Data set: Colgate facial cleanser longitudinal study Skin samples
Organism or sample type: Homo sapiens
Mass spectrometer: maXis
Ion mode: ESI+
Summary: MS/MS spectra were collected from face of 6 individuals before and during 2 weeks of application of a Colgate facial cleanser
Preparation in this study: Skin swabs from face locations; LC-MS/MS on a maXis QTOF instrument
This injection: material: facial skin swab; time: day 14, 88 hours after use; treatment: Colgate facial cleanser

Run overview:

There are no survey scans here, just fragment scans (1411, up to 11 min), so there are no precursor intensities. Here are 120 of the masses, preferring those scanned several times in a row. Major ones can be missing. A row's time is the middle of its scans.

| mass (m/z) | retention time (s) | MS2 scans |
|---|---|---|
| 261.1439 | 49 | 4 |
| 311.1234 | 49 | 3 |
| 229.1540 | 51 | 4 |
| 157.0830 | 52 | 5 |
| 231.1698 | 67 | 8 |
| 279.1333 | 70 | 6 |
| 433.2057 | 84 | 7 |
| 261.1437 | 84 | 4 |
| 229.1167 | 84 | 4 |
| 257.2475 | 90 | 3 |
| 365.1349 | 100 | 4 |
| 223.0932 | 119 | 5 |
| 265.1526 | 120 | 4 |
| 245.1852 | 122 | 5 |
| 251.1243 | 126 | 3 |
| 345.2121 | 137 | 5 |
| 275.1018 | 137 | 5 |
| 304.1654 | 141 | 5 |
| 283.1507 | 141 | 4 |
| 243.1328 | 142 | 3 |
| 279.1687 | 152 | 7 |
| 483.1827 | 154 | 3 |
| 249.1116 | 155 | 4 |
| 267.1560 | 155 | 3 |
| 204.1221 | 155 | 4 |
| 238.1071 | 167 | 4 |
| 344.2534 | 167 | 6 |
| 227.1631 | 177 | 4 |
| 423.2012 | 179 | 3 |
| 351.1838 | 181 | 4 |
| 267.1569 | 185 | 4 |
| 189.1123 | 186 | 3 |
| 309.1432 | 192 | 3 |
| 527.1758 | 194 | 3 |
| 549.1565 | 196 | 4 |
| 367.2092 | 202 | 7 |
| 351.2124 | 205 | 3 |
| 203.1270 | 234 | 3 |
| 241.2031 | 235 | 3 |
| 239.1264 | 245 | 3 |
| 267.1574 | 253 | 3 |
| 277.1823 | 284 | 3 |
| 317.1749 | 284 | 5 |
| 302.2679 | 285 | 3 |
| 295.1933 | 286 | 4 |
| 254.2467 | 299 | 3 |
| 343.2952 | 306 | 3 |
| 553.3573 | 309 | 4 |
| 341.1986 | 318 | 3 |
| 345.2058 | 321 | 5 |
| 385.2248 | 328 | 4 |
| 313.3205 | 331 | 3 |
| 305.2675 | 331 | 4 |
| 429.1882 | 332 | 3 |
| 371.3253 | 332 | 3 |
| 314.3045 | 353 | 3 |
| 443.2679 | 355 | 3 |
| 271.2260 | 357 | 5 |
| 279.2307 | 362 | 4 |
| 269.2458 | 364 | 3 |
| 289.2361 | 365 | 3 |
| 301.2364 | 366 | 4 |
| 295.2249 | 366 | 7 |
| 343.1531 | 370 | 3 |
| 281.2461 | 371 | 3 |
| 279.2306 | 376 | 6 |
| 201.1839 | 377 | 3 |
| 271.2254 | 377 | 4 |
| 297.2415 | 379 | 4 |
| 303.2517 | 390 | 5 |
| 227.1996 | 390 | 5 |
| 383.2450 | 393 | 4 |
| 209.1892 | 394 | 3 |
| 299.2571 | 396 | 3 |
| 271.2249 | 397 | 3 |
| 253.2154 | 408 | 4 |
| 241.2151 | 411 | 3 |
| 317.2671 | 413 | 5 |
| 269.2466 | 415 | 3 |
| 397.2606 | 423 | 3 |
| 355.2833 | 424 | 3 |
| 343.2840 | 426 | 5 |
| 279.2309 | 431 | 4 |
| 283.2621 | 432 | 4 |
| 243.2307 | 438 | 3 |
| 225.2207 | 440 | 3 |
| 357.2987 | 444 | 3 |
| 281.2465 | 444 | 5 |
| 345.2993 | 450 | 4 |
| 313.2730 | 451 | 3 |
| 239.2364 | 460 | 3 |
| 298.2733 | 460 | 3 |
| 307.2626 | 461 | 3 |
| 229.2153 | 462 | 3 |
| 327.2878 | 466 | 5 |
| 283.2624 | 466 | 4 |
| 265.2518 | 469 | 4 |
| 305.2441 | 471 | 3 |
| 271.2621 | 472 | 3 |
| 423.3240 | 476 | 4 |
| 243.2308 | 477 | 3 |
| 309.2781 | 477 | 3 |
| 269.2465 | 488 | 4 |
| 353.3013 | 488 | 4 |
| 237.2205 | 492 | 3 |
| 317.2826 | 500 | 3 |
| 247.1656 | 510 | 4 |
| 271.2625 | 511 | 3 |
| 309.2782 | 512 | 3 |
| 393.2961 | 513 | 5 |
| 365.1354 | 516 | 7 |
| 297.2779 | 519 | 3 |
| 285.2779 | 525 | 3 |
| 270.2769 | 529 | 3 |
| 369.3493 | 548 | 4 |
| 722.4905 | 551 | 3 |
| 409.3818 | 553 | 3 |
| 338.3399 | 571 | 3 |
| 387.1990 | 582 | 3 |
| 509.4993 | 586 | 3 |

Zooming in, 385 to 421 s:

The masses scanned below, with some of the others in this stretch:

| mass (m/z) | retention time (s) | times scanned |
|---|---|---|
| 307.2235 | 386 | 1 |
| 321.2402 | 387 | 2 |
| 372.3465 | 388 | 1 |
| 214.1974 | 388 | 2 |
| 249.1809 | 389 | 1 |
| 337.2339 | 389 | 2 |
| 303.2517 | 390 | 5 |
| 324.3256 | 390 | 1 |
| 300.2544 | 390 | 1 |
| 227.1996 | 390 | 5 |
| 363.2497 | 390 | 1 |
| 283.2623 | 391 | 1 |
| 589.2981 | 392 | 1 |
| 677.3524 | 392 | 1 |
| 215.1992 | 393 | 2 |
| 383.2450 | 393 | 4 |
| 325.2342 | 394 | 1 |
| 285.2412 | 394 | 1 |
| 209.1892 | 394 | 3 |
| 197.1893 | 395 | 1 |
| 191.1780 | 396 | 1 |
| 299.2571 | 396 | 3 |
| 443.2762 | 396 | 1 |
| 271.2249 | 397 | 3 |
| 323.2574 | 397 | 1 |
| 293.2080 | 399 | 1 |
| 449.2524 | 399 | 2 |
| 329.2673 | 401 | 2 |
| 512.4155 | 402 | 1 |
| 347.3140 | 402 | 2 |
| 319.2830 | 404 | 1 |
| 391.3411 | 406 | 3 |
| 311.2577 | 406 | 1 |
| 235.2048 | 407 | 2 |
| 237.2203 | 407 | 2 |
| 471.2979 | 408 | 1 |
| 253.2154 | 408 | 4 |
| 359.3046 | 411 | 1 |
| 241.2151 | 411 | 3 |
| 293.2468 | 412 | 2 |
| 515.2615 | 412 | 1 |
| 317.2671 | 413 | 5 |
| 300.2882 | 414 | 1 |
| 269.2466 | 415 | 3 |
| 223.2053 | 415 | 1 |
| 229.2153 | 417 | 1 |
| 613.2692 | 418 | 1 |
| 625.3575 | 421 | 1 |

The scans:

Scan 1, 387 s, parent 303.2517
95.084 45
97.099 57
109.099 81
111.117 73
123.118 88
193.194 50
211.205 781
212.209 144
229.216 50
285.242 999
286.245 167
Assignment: MG 14:0, C17H34O4, [M+H]+ (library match).
Peak assignments: 95.084 = C7H11+; 111.117 = C8H15+; 193.194 = C14H25+; 211.205 = C14H27O+ (C3H8O3 lost); 229.216 = C14H29O2+ (C3H6O2 lost); 285.242 = C17H33O3+ (H2O lost)

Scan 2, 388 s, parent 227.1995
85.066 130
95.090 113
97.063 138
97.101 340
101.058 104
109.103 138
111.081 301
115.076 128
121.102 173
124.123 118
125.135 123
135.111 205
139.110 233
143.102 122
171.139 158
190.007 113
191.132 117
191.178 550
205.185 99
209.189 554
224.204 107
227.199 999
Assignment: C14H27O2+; most likely C14H26O2 as [M+H]+. No structure assigned.
Peak assignments: 97.063 = C6H9O+; 97.101 = C7H13+; 101.058 = C5H9O2+; 111.081 = C7H11O+; 115.076 = C6H11O2+; 121.102 = C9H13+; 139.110 = C9H15O+ (C5H12O lost); 191.178 = C14H23+ (2 H2O lost); 209.189 = C14H25O+ (H2O lost); 227.199 = C14H27O2+ (precursor)
Chance of each structure for C14H26O2 [M+H]+: delta-Tetradecalactone, CCCCCCCCCC1CCCC(=O)O1 (32%); gamma-Tetradecalactone, CCCCCCCCCCC1CCC(=O)O1 (11%); 5-(5-methylnonyl)oxolan-2-one, CCCCC(C)CCCCC1CCC(=O)O1 (3%); other (54%)

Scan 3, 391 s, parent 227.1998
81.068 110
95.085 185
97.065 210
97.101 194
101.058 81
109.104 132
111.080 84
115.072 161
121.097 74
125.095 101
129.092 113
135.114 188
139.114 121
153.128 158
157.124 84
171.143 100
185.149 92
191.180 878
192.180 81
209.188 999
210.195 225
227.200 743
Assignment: C14H27O2+; most likely C14H26O2 as [M+H]+. No structure assigned.
Peak assignments: 95.085 = C7H11+; 97.065 = C6H9O+; 97.101 = C7H13+; 101.058 = C5H9O2+; 111.080 = C7H11O+; 125.095 = C8H13O+; 129.092 = C7H13O2+ (C7H14 lost); 153.128 = C10H17O+ (C4H10O lost); 191.180 = C14H23+ (2 H2O lost); 209.188 = C14H25O+ (H2O lost); 227.200 = C14H27O2+ (precursor)

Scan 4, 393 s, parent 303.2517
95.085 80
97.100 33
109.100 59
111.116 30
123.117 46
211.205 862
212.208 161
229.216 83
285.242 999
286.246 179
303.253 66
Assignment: C17H34O4, seen as [M+H]+: MG 14:0.
Peak assignments: 95.085 = C7H11+; 97.100 = C7H13+; 109.100 = C8H13+; 111.116 = C8H15+; 123.117 = C9H15+; 211.205 = C14H27O+ (C3H8O3 lost); 229.216 = C14H29O2+ (C3H6O2 lost); 285.242 = C17H33O3+ (H2O lost); 303.253 = C17H35O4+ (precursor)

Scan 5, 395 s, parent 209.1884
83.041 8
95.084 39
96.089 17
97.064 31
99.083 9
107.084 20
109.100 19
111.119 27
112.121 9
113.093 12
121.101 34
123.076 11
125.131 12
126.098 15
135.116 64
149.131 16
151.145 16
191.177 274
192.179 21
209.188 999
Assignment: Appears at about the same time as scan 2, and together they fit one molecule, C14H26O2, as [M+H]+ there and [M+H-H2O]+ here. The ion is then C14H25O+.
Peak assignments: 95.084 = C7H11+; 97.064 = C6H9O+; 107.084 = C8H11+; 109.100 = C8H13+; 121.101 = C9H13+ (C5H12O lost); 125.131 = C9H17+ (C5H8O lost); 135.116 = C10H15+ (C4H10O lost); 149.131 = C11H17+ (C3H8O lost); 191.177 = C14H23+ (H2O lost); 209.188 = C14H25O+ (precursor)

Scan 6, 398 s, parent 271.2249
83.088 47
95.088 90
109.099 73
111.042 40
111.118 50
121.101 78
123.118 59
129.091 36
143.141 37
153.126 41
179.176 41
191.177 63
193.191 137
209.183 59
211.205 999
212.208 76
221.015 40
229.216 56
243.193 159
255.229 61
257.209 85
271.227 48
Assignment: Best ion formula, uncertain: C16H31O3+.
Peak assignments: 121.101 = C9H13+; 123.118 = C9H15+; 153.126 = C10H17O+; 211.205 = C14H27O+ (C2H4O2 lost); 229.216 = C14H29O2+ (C2H2O lost); 243.193 = C14H27O3+ (C2H4 lost); 257.209 = C15H29O3+ (CH2 lost); 271.227 = C16H31O3+ (precursor)

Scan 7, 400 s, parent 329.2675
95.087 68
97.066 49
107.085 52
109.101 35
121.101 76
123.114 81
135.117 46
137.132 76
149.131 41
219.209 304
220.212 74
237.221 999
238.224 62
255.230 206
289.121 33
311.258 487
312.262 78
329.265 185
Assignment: Probably MG 16:1, C19H36O4, as [M+H]+.
Peak assignments: 107.085 = C8H11+; 121.101 = C9H13+; 135.117 = C10H15+; 137.132 = C10H17+; 149.131 = C11H17+; 219.209 = C16H27+; 237.221 = C16H29O+ (C3H8O3 lost); 255.230 = C16H31O2+ (C3H6O2 lost); 311.258 = C19H35O3+ (H2O lost); 329.265 = C19H37O4+ (precursor)

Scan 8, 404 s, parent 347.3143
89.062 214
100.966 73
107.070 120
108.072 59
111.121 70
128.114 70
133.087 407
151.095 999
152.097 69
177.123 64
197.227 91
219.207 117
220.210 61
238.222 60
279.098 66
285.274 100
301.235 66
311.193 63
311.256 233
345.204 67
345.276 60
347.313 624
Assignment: C20H43O4+; most likely C20H42O4 as [M+H]+. No structure assigned.
Peak assignments: 107.070 = C4H11O3+; 151.095 = C6H15O4+; 197.227 = C14H29+; 347.313 = C20H43O4+ (precursor)
Chance of each structure for C20H42O4 [M+H]+: 2-[2-(2-tetradecoxyethoxy)ethoxy]ethanol, CCCCCCCCCCCCCCOCCOCCOCCO (38%); 1-[2-[2-(2-hexoxyethoxy)ethoxy]ethoxy]octane, CCCCCCCCOCCOCCOCCOCCCCCC (5%); 2-[2-(2-tetradecan-5-yloxyethoxy)ethoxy]ethanol, CCCCCCCCCC(CCCC)OCCOCCOCCO (4%); 2-[2-(2-tetradecan-7-yloxyethoxy)ethoxy]ethanol, CCCCCCCC(CCCCCC)OCCOCCOCCO (4%); 1-[2-[2-(2-heptoxyethoxy)ethoxy]ethoxy]heptane, CCCCCCCOCCOCCOCCOCCCCCCC (4%); other (45%)

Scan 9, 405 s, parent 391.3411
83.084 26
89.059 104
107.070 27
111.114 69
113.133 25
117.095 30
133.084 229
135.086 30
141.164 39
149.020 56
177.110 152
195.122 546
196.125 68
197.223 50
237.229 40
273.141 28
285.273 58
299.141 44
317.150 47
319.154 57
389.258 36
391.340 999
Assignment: C22H47O5+; most likely C22H46O5 as [M+H]+. No structure assigned.
Peak assignments: 83.084 = C6H11+; 107.070 = C4H11O3+; 113.133 = C8H17+; 141.164 = C10H21+; 195.122 = C8H19O5+; 391.340 = C22H47O5+ (precursor)
Chance of each structure for C22H46O5 [M+H]+: 2-[2-[2-(2-tetradecoxyethoxy)ethoxy]ethoxy]ethanol, CCCCCCCCCCCCCCOCCOCCOCCOCCO (38%); 2-[2-[2-(2-tetradecan-6-yloxyethoxy)ethoxy]ethoxy]ethanol, CCCCCCCCC(CCCCC)OCCOCCOCCOCCO (9%); 2-[2-[2-(2-tetradecan-7-yloxyethoxy)ethoxy]ethoxy]ethanol, CCCCCCCC(CCCCCC)OCCOCCOCCOCCO (6%); 1-[2-[2-[2-(2-hexoxyethoxy)ethoxy]ethoxy]ethoxy]octane, CCCCCCCCOCCOCCOCCOCCOCCCCCC (6%); 1-[2-[2-[2-(2-heptoxyethoxy)ethoxy]ethoxy]ethoxy]heptane, CCCCCCCOCCOCCOCCOCCOCCCCCCC (5%); other (36%)

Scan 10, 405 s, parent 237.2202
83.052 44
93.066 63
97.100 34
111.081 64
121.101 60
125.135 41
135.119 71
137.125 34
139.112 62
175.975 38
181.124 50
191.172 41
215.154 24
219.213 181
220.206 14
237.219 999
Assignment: The ion is C16H29O+.

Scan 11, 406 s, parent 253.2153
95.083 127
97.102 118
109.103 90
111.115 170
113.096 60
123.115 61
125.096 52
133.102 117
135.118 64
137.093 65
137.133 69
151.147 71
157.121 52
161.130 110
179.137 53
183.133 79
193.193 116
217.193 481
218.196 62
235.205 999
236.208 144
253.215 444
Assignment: The ion is C16H29O2+. A better scan would help confirm this.
Peak assignments: 97.102 = C7H13+; 111.115 = C8H15+; 113.096 = C7H13O+; 123.115 = C9H15+; 125.096 = C8H13O+; 151.147 = C11H19+; 157.121 = C9H17O2+ (C7H12 lost); 217.193 = C16H25+ (2 H2O lost); 235.205 = C16H27O+ (H2O lost); 253.215 = C16H29O2+ (precursor)

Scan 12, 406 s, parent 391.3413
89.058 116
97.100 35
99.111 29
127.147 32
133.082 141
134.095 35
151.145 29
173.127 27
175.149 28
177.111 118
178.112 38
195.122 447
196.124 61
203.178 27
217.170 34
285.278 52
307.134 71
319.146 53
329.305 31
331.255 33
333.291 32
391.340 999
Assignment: C22H47O5+; most likely C22H46O5 as [M+H]+. No structure assigned.
Peak assignments: 97.100 = C7H13+; 127.147 = C9H19+; 175.149 = C13H19+; 195.122 = C8H19O5+; 203.178 = C15H23+; 285.278 = C18H37O2+; 329.305 = C20H41O3+ (C2H6O2 lost); 391.340 = C22H47O5+ (precursor)
Chance of each structure for C22H46O5 [M+H]+: 2-[2-[2-(2-tetradecoxyethoxy)ethoxy]ethoxy]ethanol, CCCCCCCCCCCCCCOCCOCCOCCOCCO (38%); 2-[2-[2-(2-tetradecan-6-yloxyethoxy)ethoxy]ethoxy]ethanol, CCCCCCCCC(CCCCC)OCCOCCOCCOCCO (7%); 1-[2-[2-[2-(2-heptoxyethoxy)ethoxy]ethoxy]ethoxy]heptane, CCCCCCCOCCOCCOCCOCCOCCCCCCC (7%); 1-[2-[2-[2-(2-hexoxyethoxy)ethoxy]ethoxy]ethoxy]octane, CCCCCCCCOCCOCCOCCOCCOCCCCCC (6%); 2-[2-[2-(2-tetradecan-7-yloxyethoxy)ethoxy]ethoxy]ethanol, CCCCCCCC(CCCCCC)OCCOCCOCCOCCO (6%); other (36%)

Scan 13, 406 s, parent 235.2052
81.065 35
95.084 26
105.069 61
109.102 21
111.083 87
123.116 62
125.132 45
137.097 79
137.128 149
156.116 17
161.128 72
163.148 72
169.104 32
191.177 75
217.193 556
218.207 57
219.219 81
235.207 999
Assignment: The ion is C16H27O+.
Peak assignments: 95.084 = C7H11+; 105.069 = C8H9+; 123.116 = C9H15+; 125.132 = C9H17+; 163.148 = C12H19+ (C4H8O lost); 191.177 = C14H23+ (C2H4O lost); 217.193 = C16H25+ (H2O lost); 235.207 = C16H27O+ (precursor)
Chance of each structure for C16H26O [M+H]+: CC(C)=CCCC1(C)CCC2=C(O1)C(C)C2C (15%); CC1=CC(C2C3CCC(C3)C2(C)C)OC(C)C1 (6%); CC(=C=CCO)CCC1=C(C)CCCC1(C)C (6%); 6-(2,6,6-trimethylcyclohex-2-en-1-yl)hept-1-en-3-one, C=CC(=O)CCC(C)C1C(C)=CCCC1(C)C (5%); other (68%)

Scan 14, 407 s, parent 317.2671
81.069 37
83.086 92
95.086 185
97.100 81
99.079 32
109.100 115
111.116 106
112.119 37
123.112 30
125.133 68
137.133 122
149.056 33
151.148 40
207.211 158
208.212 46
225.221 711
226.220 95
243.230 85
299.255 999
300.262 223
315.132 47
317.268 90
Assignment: Probably MG 15:0, C18H36O4, as [M+H]+.
Peak assignments: 83.086 = C6H11+; 95.086 = C7H11+; 97.100 = C7H13+; 109.100 = C8H13+; 111.116 = C8H15+; 125.133 = C9H17+; 137.133 = C10H17+; 207.211 = C15H27+; 225.221 = C15H29O+ (C3H8O3 lost); 243.230 = C15H31O2+ (C3H6O2 lost); 299.255 = C18H35O3+ (H2O lost); 317.268 = C18H37O4+ (precursor)

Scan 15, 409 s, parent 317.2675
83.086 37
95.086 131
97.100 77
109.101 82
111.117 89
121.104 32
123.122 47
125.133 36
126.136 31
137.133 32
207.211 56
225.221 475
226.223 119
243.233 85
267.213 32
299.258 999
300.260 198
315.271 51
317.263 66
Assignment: Probably MG 15:0, C18H36O4, as [M+H]+.
Peak assignments: 95.086 = C7H11+; 97.100 = C7H13+; 109.101 = C8H13+; 111.117 = C8H15+; 207.211 = C15H27+; 225.221 = C15H29O+ (C3H8O3 lost); 299.258 = C18H35O3+ (H2O lost)

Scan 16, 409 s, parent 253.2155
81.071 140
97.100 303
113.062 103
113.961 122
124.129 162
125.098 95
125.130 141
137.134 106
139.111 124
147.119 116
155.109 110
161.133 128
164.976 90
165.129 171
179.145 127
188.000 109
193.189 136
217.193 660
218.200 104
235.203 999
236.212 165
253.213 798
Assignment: The ion is C16H29O2+.
Peak assignments: 81.071 = C6H9+; 97.100 = C7H13+; 139.111 = C9H15O+; 217.193 = C16H25+ (2 H2O lost); 235.203 = C16H27O+ (H2O lost); 253.213 = C16H29O2+ (precursor)
Chance of each structure for C16H28O2 [M+H]+: 5-[3-(2,4-diethylcyclopentyl)propyl]oxolan-2-one, CCC1CC(CC)C(CCCC2CCC(=O)O2)C1 (13%); other (87%)

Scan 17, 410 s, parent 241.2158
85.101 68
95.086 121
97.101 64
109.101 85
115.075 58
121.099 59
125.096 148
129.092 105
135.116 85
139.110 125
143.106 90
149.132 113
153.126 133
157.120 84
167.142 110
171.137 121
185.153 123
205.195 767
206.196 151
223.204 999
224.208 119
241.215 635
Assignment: C15H29O2+; most likely C15H28O2 as [M+H]+. No structure assigned.
Peak assignments: 85.101 = C6H13+; 95.086 = C7H11+; 97.101 = C7H13+; 109.101 = C8H13+; 115.075 = C6H11O2+; 125.096 = C8H13O+; 129.092 = C7H13O2+; 139.110 = C9H15O+; 143.106 = C8H15O2+ (C7H14 lost); 153.126 = C10H17O+ (C5H12O lost); 167.142 = C11H19O+ (C4H10O lost); 171.137 = C10H19O2+ (C5H10 lost); 185.153 = C11H21O2+ (C4H8 lost); 205.195 = C15H25+ (2 H2O lost); 223.204 = C15H27O+ (H2O lost); 241.215 = C15H29O2+ (precursor)

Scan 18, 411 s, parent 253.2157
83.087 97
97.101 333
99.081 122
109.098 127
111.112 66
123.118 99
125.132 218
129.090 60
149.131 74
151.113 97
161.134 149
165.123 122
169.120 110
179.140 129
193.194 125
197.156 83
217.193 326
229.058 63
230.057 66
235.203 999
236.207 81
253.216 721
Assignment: The ion is C16H29O2+. Possibly formed in the source.
Peak assignments: 97.101 = C7H13+; 99.081 = C6H11O+; 125.132 = C9H17+; 129.090 = C7H13O2+; 149.131 = C11H17+; 169.120 = C10H17O2+ (C6H12 lost); 193.194 = C14H25+ (C2H4O2 lost); 217.193 = C16H25+ (2 H2O lost); 235.203 = C16H27O+ (H2O lost); 253.216 = C16H29O2+ (precursor)

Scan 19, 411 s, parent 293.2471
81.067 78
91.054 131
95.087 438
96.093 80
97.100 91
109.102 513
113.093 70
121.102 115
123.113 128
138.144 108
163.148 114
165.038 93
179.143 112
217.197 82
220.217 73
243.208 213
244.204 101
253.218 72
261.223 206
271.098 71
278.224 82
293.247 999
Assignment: Tentatively the lipid FA 18:3 methyl ester (C19H32O2, [M+H]+).

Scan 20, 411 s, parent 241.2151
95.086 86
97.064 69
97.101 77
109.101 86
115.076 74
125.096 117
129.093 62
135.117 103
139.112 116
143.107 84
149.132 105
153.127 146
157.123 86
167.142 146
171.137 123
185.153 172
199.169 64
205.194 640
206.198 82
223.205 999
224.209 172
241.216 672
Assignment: C15H29O2+; most likely C15H28O2 as [M+H]+. No structure assigned.
Peak assignments: 95.086 = C7H11+; 97.064 = C6H9O+; 97.101 = C7H13+; 109.101 = C8H13+; 115.076 = C6H11O2+; 125.096 = C8H13O+; 139.112 = C9H15O+; 143.107 = C8H15O2+ (C7H14 lost); 153.127 = C10H17O+ (C5H12O lost); 167.142 = C11H19O+ (C4H10O lost); 171.137 = C10H19O2+ (C5H10 lost); 185.153 = C11H21O2+ (C4H8 lost); 199.169 = C12H23O2+ (C3H6 lost); 205.194 = C15H25+ (2 H2O lost); 223.205 = C15H27O+ (H2O lost); 241.216 = C15H29O2+ (precursor)

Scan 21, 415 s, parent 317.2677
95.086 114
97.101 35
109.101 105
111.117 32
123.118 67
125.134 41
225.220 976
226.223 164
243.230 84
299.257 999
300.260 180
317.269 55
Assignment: Probably MG 15:0, C18H36O4, as [M+H]+.
Peak assignments: 95.086 = C7H11+; 109.101 = C8H13+; 225.220 = C15H29O+ (C3H8O3 lost); 243.230 = C15H31O2+ (C3H6O2 lost); 299.257 = C18H35O3+ (H2O lost); 317.269 = C18H37O4+ (precursor)

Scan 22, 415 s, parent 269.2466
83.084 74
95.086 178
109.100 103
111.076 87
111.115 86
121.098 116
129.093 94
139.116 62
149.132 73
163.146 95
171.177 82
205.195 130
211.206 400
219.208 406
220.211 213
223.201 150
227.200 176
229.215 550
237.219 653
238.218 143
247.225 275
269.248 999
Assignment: The ion is C17H33O2+.
Peak assignments: 83.084 = C6H11+; 95.086 = C7H11+; 109.100 = C8H13+; 111.115 = C8H15+; 205.195 = C15H25+; 211.206 = C14H27O+ (C3H6O lost); 219.208 = C16H27+; 227.200 = C14H27O2+ (C3H6 lost); 229.215 = C14H29O2+ (C3H4 lost); 237.219 = C16H29O+ (CH4O lost); 269.248 = C17H33O2+ (precursor)

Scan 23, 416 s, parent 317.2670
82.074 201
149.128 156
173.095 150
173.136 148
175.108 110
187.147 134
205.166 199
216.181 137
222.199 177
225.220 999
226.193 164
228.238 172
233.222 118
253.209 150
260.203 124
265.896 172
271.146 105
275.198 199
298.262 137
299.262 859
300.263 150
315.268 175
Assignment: Tentatively the lipid MG 15:0 (C18H36O4, [M+H]+). Much of the strong signal is not assigned to this ion.

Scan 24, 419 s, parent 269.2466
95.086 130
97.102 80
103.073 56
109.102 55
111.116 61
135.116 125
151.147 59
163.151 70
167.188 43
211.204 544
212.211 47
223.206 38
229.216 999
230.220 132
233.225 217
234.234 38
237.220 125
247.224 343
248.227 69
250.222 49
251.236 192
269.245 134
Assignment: The ion is C17H33O2+.
Peak assignments: 95.086 = C7H11+; 109.102 = C8H13+; 111.116 = C8H15+; 135.116 = C10H15+; 151.147 = C11H19+; 211.204 = C14H27O+ (C3H6O lost); 229.216 = C14H29O2+ (C3H4 lost); 233.225 = C17H29+ (2 H2O lost); 237.220 = C16H29O+ (CH4O lost); 251.236 = C17H31O+ (H2O lost); 269.245 = C17H33O2+ (precursor)

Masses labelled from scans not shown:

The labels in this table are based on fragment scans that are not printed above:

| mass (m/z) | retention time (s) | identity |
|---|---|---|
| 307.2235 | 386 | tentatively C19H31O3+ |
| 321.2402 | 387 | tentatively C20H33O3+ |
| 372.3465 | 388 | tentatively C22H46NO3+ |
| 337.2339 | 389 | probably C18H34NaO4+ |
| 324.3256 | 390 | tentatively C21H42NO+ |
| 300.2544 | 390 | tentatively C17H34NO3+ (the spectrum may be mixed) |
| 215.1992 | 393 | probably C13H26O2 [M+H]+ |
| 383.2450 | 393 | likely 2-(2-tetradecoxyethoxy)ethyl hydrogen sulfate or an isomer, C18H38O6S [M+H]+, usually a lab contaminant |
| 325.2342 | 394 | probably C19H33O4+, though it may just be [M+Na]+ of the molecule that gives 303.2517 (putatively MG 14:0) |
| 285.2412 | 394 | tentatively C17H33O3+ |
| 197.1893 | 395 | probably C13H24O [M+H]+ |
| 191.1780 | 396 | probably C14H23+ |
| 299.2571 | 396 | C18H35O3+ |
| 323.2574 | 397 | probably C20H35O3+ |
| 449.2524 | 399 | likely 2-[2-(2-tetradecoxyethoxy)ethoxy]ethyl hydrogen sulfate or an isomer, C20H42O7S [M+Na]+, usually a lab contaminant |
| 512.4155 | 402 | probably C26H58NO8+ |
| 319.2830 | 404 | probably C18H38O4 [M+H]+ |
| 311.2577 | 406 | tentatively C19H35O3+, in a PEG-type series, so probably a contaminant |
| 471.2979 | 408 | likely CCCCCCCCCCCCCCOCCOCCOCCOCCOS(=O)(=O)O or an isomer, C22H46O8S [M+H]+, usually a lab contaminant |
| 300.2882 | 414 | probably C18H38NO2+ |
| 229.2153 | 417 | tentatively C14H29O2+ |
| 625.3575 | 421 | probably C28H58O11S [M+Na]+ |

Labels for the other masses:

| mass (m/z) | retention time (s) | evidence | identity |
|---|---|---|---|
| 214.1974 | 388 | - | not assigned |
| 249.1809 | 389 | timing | probably [M+Na]+ of the molecule that gives 227.1996 (C14H26O2) |
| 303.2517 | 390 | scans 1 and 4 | putatively MG 14:0, C17H34O4 [M+H]+ |
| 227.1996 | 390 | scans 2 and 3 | probably C14H26O2 [M+H]+ |
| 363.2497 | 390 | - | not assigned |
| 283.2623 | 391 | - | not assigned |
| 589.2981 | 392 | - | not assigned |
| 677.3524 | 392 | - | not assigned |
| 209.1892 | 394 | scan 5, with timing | probably [M+H-H2O]+ of the molecule that gives 227.1996 (C14H26O2) |
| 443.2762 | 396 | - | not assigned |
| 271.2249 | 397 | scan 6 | tentatively C16H31O3+ |
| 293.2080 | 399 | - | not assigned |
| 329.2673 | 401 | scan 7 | likely MG 16:1, C19H36O4 [M+H]+ |
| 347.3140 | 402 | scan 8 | probably C20H42O4 [M+H]+ |
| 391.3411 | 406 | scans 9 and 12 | probably C22H46O5 [M+H]+ |
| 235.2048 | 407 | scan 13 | C16H27O+ |
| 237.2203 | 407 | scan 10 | probably C16H29O+ |
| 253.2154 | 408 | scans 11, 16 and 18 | probably C16H29O2+ |
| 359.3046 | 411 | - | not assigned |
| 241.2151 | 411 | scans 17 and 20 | probably C15H28O2 [M+H]+ |
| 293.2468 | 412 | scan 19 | tentatively FA 18:3 methyl ester, C19H32O2 [M+H]+ |
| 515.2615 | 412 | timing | probably [M+2Na-H]+ of the molecule that gives 471.2979 (likely CCCCCCCCCCCCCCOCCOCCOCCOCCOS(=O)(=O)O or an isomer), usually a lab contaminant |
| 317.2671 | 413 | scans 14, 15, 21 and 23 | likely MG 15:0, C18H36O4 [M+H]+ |
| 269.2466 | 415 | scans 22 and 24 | C17H33O2+ |
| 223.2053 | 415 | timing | probably [M+H-H2O]+ of the molecule that gives 241.2151 (C15H28O2) |
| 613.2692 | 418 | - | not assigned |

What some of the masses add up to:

- At 390 s, 3 masses probably come from one molecule, C14H26O2: 227.1996 [M+H]+, 249.1809 [M+Na]+ and 209.1892 [M+H-H2O]+.
- At 408 s, 2 masses probably come from one molecule, likely CCCCCCCCCCCCCCOCCOCCOCCOCCOS(=O)(=O)O or an isomer (C22H46O8S), usually a lab contaminant: 471.2979 [M+H]+ and 515.2615 [M+2Na-H]+.
- At 411 s, 2 masses probably come from one molecule, C15H28O2: 241.2151 [M+H]+ and 223.2053 [M+H-H2O]+.